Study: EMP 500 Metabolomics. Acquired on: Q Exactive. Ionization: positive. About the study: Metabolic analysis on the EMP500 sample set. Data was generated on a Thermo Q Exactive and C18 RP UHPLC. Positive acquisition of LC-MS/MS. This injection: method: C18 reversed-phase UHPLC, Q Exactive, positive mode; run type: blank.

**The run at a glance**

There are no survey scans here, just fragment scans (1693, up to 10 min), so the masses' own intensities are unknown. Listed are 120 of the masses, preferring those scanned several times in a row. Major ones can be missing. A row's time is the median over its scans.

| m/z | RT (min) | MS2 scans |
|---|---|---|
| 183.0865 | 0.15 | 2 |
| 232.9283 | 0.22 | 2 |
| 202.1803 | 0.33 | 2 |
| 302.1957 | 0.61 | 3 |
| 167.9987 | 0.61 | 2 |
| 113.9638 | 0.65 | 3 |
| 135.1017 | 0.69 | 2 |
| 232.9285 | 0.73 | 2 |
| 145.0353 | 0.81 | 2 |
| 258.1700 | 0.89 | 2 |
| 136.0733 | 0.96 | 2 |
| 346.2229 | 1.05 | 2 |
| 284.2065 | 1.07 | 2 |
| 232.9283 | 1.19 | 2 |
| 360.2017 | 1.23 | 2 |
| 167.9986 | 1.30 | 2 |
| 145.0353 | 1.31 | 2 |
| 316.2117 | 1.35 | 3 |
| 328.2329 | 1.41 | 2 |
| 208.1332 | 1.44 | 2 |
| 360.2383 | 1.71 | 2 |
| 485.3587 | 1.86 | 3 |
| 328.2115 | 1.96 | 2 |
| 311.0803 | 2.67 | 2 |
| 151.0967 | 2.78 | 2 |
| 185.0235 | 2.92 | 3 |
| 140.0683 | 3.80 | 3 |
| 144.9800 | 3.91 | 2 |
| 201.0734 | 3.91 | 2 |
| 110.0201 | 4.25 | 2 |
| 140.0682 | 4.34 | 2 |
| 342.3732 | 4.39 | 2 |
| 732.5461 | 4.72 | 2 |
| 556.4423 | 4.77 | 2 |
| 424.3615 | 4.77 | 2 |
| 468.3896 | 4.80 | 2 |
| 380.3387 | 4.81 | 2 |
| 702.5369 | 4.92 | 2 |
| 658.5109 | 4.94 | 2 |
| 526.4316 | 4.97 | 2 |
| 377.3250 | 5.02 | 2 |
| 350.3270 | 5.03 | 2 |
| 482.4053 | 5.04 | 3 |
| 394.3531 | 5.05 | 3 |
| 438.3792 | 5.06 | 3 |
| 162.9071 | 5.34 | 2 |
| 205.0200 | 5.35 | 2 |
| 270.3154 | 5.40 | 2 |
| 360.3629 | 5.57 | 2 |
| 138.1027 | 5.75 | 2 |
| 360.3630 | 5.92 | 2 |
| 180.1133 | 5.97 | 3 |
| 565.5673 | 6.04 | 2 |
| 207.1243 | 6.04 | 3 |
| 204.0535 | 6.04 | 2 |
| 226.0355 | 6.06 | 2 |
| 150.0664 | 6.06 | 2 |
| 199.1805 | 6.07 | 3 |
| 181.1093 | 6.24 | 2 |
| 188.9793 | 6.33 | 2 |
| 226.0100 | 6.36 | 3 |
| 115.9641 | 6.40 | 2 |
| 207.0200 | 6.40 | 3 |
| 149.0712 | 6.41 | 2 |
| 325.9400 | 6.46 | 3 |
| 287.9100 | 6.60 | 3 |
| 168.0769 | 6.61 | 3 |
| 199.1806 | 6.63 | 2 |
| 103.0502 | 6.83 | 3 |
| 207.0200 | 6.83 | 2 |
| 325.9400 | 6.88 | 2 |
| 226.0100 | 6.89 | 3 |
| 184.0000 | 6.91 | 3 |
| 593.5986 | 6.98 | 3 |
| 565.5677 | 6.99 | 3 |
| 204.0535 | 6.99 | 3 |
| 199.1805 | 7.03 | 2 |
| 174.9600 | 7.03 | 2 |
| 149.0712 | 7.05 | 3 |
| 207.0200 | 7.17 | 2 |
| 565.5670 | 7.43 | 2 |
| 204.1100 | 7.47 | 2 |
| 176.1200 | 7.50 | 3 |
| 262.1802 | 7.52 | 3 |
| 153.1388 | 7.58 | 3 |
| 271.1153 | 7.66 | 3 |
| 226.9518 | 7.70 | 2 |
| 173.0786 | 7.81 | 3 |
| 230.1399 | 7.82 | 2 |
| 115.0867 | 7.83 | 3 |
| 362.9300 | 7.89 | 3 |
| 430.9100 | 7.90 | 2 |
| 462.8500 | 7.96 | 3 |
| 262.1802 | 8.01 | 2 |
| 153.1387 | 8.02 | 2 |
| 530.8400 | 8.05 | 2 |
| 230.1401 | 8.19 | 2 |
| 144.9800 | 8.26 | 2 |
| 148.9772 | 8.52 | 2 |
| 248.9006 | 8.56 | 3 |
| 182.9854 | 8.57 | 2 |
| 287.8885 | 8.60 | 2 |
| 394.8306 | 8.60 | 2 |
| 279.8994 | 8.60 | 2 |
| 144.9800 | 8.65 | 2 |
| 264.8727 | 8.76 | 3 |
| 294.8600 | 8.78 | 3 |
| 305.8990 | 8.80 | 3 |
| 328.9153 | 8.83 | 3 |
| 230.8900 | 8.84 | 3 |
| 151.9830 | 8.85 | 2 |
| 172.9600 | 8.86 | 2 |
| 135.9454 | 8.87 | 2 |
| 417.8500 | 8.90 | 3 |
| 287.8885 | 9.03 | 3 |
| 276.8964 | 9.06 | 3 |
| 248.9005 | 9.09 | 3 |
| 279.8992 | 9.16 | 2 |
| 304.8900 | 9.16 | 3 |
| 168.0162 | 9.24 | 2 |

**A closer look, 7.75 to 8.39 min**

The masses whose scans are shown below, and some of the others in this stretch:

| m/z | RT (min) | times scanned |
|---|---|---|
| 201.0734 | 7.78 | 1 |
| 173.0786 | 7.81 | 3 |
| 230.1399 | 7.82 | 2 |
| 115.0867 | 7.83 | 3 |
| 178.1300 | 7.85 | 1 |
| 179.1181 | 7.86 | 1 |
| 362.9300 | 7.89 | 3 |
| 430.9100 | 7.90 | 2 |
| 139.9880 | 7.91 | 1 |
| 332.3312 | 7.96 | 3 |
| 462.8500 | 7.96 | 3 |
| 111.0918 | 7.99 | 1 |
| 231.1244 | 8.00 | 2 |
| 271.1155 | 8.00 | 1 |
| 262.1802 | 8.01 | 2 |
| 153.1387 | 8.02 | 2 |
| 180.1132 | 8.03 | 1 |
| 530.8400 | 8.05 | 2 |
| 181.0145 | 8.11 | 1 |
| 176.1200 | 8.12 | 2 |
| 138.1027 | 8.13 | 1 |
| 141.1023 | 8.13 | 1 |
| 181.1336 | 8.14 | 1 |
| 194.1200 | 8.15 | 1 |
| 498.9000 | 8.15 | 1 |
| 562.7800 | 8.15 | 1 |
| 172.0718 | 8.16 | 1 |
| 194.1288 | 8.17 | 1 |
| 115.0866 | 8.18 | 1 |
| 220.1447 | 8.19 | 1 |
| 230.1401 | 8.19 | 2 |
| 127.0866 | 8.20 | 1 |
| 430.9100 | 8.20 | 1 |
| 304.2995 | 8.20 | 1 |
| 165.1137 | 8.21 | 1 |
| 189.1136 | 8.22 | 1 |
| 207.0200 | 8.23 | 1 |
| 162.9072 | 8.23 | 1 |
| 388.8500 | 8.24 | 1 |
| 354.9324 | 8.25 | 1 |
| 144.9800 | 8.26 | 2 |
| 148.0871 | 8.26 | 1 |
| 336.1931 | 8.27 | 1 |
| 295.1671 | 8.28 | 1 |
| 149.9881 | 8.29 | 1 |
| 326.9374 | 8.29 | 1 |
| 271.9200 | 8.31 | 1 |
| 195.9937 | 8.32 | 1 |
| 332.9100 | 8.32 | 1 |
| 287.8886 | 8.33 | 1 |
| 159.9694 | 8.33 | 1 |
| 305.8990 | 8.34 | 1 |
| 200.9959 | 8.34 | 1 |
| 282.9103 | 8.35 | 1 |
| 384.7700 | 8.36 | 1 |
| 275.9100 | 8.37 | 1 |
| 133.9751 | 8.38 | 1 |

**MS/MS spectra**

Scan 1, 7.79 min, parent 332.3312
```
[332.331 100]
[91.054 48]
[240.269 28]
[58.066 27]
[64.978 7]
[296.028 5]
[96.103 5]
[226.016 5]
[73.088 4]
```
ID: [M]+ of C23H42N: Benzyl-dimethyl-tetradecylammonium, CCCCCCCCCCCCCC[N+](C)(C)Cc1ccccc1, or an isomer much like it.
Peak assignments:
  58.066: C3H8N+
  91.054: C7H7+
  240.269: C16H34N+
  332.331: C23H42N+ (precursor)
Ranked candidates for C23H42N [M]+:
  Benzyl-dimethyl-tetradecylammonium, CCCCCCCCCCCCCC[N+](C)(C)Cc1ccccc1 (0.47)
  none of these (0.53)

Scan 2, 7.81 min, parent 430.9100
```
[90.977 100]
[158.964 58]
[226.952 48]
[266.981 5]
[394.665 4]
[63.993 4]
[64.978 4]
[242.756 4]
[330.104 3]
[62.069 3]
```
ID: Reads as salt cluster ion.

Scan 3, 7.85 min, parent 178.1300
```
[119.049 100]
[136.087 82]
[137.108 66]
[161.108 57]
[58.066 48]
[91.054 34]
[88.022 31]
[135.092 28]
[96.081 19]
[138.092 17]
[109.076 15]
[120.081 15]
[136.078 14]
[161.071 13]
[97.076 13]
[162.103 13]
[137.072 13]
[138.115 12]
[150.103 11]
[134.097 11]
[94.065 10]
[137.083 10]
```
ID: Fragments with one fitting formula: 97.076 C5H9N2+, 96.081 C6H10N+. No confident formula. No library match.

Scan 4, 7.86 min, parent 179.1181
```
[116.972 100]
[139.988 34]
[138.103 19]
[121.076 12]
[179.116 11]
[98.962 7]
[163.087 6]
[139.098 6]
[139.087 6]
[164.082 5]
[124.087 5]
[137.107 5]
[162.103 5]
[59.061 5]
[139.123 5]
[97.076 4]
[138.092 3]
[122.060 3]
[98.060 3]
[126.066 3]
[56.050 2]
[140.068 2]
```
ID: Tentative composition C10H15N2O+. This spectrum alone may not be enough to confirm it. Some main peaks are unassigned, so the spectrum may be mixed.

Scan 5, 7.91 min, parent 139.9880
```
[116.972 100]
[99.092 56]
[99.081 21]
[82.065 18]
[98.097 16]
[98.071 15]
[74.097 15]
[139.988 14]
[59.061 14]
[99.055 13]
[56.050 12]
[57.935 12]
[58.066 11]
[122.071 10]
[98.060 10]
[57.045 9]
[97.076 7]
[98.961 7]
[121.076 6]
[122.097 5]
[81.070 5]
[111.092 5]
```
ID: No confident formula. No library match.

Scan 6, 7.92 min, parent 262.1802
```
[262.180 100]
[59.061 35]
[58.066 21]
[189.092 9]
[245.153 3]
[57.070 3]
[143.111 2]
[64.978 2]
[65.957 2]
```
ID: Composition C16H24NO2+; not identified further. A better scan would help confirm this.

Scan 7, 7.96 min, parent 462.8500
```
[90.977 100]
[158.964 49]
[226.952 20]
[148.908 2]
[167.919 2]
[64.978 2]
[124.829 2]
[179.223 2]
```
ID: Likely salt cluster ion: C4H8O10Cl2Na6K+.

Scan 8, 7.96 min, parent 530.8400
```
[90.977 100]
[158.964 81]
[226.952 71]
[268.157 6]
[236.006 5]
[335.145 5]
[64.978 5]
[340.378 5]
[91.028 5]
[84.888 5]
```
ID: Likely salt cluster ion: C5H9O12Cl2Na7K+.

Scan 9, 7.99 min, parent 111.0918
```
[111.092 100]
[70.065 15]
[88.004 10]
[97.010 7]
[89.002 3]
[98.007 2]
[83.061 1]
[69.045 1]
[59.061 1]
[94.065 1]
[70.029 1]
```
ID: Composition C6H11N2+; not identified further.

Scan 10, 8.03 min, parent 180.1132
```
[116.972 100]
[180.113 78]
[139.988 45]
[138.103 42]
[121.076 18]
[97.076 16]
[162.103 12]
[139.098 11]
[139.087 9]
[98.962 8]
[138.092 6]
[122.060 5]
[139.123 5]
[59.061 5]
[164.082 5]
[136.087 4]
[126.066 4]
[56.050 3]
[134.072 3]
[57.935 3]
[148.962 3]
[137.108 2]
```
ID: C9H14N3O+; most likely C9H13N3O as [M+H]+. No structure assigned.

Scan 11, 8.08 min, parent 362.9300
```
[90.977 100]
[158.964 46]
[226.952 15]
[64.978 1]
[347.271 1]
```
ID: Reads as salt cluster ion.

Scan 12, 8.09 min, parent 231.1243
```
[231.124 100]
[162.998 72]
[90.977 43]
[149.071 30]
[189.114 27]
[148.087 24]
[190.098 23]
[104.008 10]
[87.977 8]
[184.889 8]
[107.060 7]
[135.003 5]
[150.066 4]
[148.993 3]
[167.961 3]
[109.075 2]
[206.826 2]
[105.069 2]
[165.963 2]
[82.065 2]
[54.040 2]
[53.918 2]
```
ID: Composition C12H15N4O+; not identified further. A better scan would help confirm this.

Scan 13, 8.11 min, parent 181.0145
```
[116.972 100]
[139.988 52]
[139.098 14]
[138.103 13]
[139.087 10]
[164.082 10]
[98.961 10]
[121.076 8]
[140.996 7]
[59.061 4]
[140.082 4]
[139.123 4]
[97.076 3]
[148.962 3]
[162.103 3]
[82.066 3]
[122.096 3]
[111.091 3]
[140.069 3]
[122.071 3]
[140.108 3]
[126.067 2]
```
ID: Likely nickel adduct ion: NiC6H9N3+.

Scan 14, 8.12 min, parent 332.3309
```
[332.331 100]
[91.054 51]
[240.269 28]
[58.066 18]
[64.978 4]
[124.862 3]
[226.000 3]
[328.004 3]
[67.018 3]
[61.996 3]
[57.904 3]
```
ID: [M]+ of C23H42N: Benzyl-dimethyl-tetradecylammonium, CCCCCCCCCCCCCC[N+](C)(C)Cc1ccccc1, or an isomer much like it. Class: Benzene and substituted derivatives.
Peak assignments:
  58.066: C3H8N+
  91.054: C7H7+
  240.269: C16H34N+
  332.331: C23H42N+ (precursor)
Ranked candidates for C23H42N [M]+:
  Benzyl-dimethyl-tetradecylammonium, CCCCCCCCCCCCCC[N+](C)(C)Cc1ccccc1 (0.47)
  none of these (0.53)

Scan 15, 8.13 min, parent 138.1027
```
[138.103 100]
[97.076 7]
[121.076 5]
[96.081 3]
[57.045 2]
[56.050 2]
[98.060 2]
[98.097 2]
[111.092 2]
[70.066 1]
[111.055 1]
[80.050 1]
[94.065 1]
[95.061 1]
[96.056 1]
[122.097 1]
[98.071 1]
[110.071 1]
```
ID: Composition C7H12N3+; not identified further.
Peak assignments:
  56.050: C3H6N+
  57.045: C2H5N2+
  70.066: C4H8N+
  80.050: C5H6N+
  94.065: C6H8N+
  95.061: C5H7N2+
  96.056: C4H6N3+
  96.081: C6H10N+
  97.076: C5H9N2+
  98.071: C4H8N3+
  98.097: C6H12N+
  110.071: C5H8N3+
  111.092: C6H11N2+
  121.076: C7H9N2+
  138.103: C7H12N3+ (precursor)

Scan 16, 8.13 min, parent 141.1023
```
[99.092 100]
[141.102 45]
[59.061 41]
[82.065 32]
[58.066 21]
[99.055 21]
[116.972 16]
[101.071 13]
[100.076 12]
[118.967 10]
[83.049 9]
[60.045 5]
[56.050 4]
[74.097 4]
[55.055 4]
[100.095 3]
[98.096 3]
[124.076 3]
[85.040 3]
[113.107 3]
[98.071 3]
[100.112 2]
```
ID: C7H13N2O+; most likely C7H12N2O as [M+H]+. No structure assigned.
Peak assignments:
  56.050: C3H6N+
  58.066: C3H8N+
  59.061: C2H7N2+
  60.045: C2H6NO+
  74.097: C4H12N+
  82.065: C5H8N+
  83.049: C5H7O+
  99.055: C4H7N2O+
  99.092: C5H11N2+
  100.076: C5H10NO+
  101.071: C4H9N2O+
  141.102: C7H13N2O+ (precursor)

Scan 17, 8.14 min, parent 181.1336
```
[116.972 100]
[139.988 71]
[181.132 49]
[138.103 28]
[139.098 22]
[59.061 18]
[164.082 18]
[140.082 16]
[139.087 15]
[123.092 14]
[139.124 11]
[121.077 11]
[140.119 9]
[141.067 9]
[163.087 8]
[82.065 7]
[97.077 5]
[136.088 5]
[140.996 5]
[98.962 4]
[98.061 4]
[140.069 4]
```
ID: Neutral losses: C2H2O to 139.124, C3H6 to 139.087. Fragments with one fitting formula: 140.119 C7H14N3+, 139.124 C8H15N2+, 139.098 C6H11N4+, 139.087 C7H11N2O+, 138.103 C7H12N3+, 123.092 C7H11N2+, 121.077 C7H9N2+, 97.077 C5H9N2+, 82.065 C5H8N+, 59.061 C2H7N2+. No confident formula. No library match.

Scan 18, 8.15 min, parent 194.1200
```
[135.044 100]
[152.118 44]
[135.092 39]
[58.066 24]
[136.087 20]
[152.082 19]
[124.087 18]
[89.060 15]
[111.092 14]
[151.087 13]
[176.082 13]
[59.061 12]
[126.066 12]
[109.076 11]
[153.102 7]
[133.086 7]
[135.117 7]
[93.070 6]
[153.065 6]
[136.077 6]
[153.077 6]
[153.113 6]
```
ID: Fragments with one fitting formula: 89.060 C4H9O2+, 58.066 C3H8N+. No confident formula. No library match.

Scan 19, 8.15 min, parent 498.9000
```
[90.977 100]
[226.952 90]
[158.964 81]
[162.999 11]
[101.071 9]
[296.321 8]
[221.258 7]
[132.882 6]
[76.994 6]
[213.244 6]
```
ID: Reads as salt cluster ion.

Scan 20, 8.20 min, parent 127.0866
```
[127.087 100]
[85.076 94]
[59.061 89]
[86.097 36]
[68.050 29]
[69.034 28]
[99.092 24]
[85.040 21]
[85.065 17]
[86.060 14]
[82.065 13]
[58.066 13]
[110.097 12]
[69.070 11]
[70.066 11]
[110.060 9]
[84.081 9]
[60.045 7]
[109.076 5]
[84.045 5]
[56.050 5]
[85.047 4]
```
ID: C6H11N2O+; most likely C6H10N2O as [M+H]+. No structure assigned.
Peak assignments:
  56.050: C3H6N+
  58.066: C3H8N+
  59.061: C2H7N2+
  60.045: C2H6NO+
  68.050: C4H6N+
  69.034: C4H5O+
  69.070: C5H9+
  70.066: C4H8N+
  82.065: C5H8N+
  84.045: C4H6NO+
  84.081: C5H10N+
  85.040: C3H5N2O+
  85.065: C5H9O+
  85.076: C4H9N2+
  86.060: C4H8NO+
  99.092: C5H11N2+
  109.076: C6H9N2+
  110.060: C6H8NO+
  127.087: C6H11N2O+ (precursor)
Ranked candidates for C6H10N2O [M+H]+:
  2,4-dimethyl-4,5-dihydro-1H-pyrimidin-6-one, CC1=NC(C)CC(=O)N1 (0.23)
  2-methyl-1,4,5,6-tetrahydro-1,3-diazepin-7-one, CC1=NCCCC(=O)N1 (0.06)
  none of these (0.71)

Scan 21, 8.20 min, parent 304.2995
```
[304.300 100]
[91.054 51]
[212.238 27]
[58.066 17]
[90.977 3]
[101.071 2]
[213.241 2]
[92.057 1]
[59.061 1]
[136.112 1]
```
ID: [M]+ of C21H38N: Benzododecinium, CCCCCCCCCCCC[N+](C)(C)Cc1ccccc1, or an isomer much like it.
Peak assignments:
  58.066: C3H8N+
  91.054: C7H7+
  212.238: C14H30N+
  304.300: C21H38N+ (precursor)
Ranked candidates for C21H38N [M]+:
  Benzododecinium, CCCCCCCCCCCC[N+](C)(C)Cc1ccccc1 (0.48)
  none of these (0.52)

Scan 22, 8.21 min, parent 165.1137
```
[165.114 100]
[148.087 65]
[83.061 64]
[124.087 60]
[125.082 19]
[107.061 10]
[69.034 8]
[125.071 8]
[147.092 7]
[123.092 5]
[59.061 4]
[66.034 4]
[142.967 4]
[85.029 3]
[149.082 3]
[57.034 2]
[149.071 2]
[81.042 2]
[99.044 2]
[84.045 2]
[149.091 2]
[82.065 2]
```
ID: Composition C8H13N4+; not identified further.
Peak assignments:
  59.061: C2H7N2+
  66.034: C4H4N+
  83.061: C4H7N2+
  107.061: C6H7N2+
  123.092: C7H11N2+
  124.087: C6H10N3+
  125.082: C5H9N4+
  148.087: C8H10N3+
  149.082: C7H9N4+
  165.114: C8H13N4+ (precursor)

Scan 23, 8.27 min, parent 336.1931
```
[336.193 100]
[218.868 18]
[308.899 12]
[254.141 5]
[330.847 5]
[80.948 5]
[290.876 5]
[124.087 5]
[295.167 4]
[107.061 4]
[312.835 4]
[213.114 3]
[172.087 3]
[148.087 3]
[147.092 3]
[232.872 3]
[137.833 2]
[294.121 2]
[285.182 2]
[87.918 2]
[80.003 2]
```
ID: Fragments with one fitting formula: 172.087 C10H10N3+, 148.087 C8H10N3+, 147.092 C9H11N2+, 124.087 C6H10N3+, 107.061 C6H7N2+. No confident formula. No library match.

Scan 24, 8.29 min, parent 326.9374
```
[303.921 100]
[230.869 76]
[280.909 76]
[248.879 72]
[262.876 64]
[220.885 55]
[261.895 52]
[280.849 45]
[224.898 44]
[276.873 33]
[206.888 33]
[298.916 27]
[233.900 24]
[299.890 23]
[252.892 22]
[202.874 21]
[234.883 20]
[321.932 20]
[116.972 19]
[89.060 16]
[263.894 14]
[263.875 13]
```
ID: Reads as inorganic or metal-containing ion.

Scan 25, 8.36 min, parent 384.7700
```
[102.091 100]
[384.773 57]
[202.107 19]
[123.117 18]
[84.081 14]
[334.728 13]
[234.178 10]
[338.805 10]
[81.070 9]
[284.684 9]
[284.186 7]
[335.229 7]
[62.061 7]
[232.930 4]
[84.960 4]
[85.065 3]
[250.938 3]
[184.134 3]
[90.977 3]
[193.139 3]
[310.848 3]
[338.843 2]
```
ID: Fragments with one fitting formula: 123.117 C9H15+, 102.091 C5H12NO+, 84.081 C5H10N+, 81.070 C6H9+, 62.061 C2H8NO+. No confident formula. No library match.

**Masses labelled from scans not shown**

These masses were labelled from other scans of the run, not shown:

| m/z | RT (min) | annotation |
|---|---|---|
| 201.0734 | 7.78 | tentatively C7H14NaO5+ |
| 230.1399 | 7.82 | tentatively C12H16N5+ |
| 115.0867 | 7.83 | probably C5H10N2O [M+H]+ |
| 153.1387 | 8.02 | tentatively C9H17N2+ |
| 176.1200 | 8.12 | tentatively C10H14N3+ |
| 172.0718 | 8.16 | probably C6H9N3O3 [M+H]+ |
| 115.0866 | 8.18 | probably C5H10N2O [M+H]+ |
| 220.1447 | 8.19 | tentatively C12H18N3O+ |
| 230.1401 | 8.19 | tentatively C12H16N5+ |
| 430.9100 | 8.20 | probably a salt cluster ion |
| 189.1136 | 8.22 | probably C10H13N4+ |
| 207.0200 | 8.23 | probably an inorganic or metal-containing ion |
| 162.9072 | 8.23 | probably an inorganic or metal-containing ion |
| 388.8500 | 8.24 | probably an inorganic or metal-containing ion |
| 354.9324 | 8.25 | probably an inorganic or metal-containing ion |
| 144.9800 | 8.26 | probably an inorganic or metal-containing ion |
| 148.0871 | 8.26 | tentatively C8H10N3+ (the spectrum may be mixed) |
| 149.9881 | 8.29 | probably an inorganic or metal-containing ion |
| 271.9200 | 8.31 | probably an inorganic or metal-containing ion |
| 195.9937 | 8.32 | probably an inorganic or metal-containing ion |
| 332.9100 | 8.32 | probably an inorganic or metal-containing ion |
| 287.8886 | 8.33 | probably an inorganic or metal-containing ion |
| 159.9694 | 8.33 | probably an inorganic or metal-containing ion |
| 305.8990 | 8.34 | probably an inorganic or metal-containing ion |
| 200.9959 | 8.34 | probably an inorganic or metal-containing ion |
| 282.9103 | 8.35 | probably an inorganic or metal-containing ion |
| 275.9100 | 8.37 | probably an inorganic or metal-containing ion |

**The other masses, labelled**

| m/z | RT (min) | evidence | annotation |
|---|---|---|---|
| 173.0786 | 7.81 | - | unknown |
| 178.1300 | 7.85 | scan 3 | unknown |
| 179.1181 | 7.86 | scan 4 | tentatively C10H15N2O+ (the spectrum may be mixed) |
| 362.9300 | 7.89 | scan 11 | probably a salt cluster ion |
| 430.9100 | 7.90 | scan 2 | probably a salt cluster ion |
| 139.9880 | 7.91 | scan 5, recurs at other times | unknown (perhaps background, or a peak's tail) |
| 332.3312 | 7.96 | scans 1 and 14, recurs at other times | Benzyl-dimethyl-tetradecylammonium or an isomer, C23H42N [M]+, usually a lab contaminant (perhaps background, or a peak's tail) |
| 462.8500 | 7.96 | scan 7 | probably a salt cluster ion |
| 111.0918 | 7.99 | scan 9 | probably C6H11N2+ |
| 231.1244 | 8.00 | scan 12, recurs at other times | probably C12H15N4O+ (perhaps background, or a peak's tail) |
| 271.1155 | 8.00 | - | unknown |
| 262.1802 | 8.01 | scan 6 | probably C16H24NO2+ |
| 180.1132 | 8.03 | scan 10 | probably C9H13N3O [M+H]+ |
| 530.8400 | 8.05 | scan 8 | probably a salt cluster ion |
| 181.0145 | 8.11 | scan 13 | probably a nickel adduct ion |
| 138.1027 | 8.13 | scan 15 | C7H12N3+ |
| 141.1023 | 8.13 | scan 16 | probably C7H12N2O [M+H]+ |
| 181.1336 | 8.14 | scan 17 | unknown |
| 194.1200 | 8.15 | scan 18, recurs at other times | unknown (perhaps background, or a peak's tail) |
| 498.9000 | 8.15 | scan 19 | probably a salt cluster ion |
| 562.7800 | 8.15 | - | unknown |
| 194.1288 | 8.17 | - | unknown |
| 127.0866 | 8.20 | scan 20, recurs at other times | probably C6H10N2O [M+H]+ (perhaps background, or a peak's tail) |
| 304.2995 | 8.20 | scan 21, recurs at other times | Benzododecinium or an isomer, C21H38N [M]+, usually a lab contaminant (perhaps background, or a peak's tail) |
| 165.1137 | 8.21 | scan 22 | C8H13N4+ |
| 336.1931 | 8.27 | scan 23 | unknown |
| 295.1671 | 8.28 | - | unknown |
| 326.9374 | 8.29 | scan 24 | probably an inorganic or metal-containing ion |
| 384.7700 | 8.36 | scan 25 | unknown |
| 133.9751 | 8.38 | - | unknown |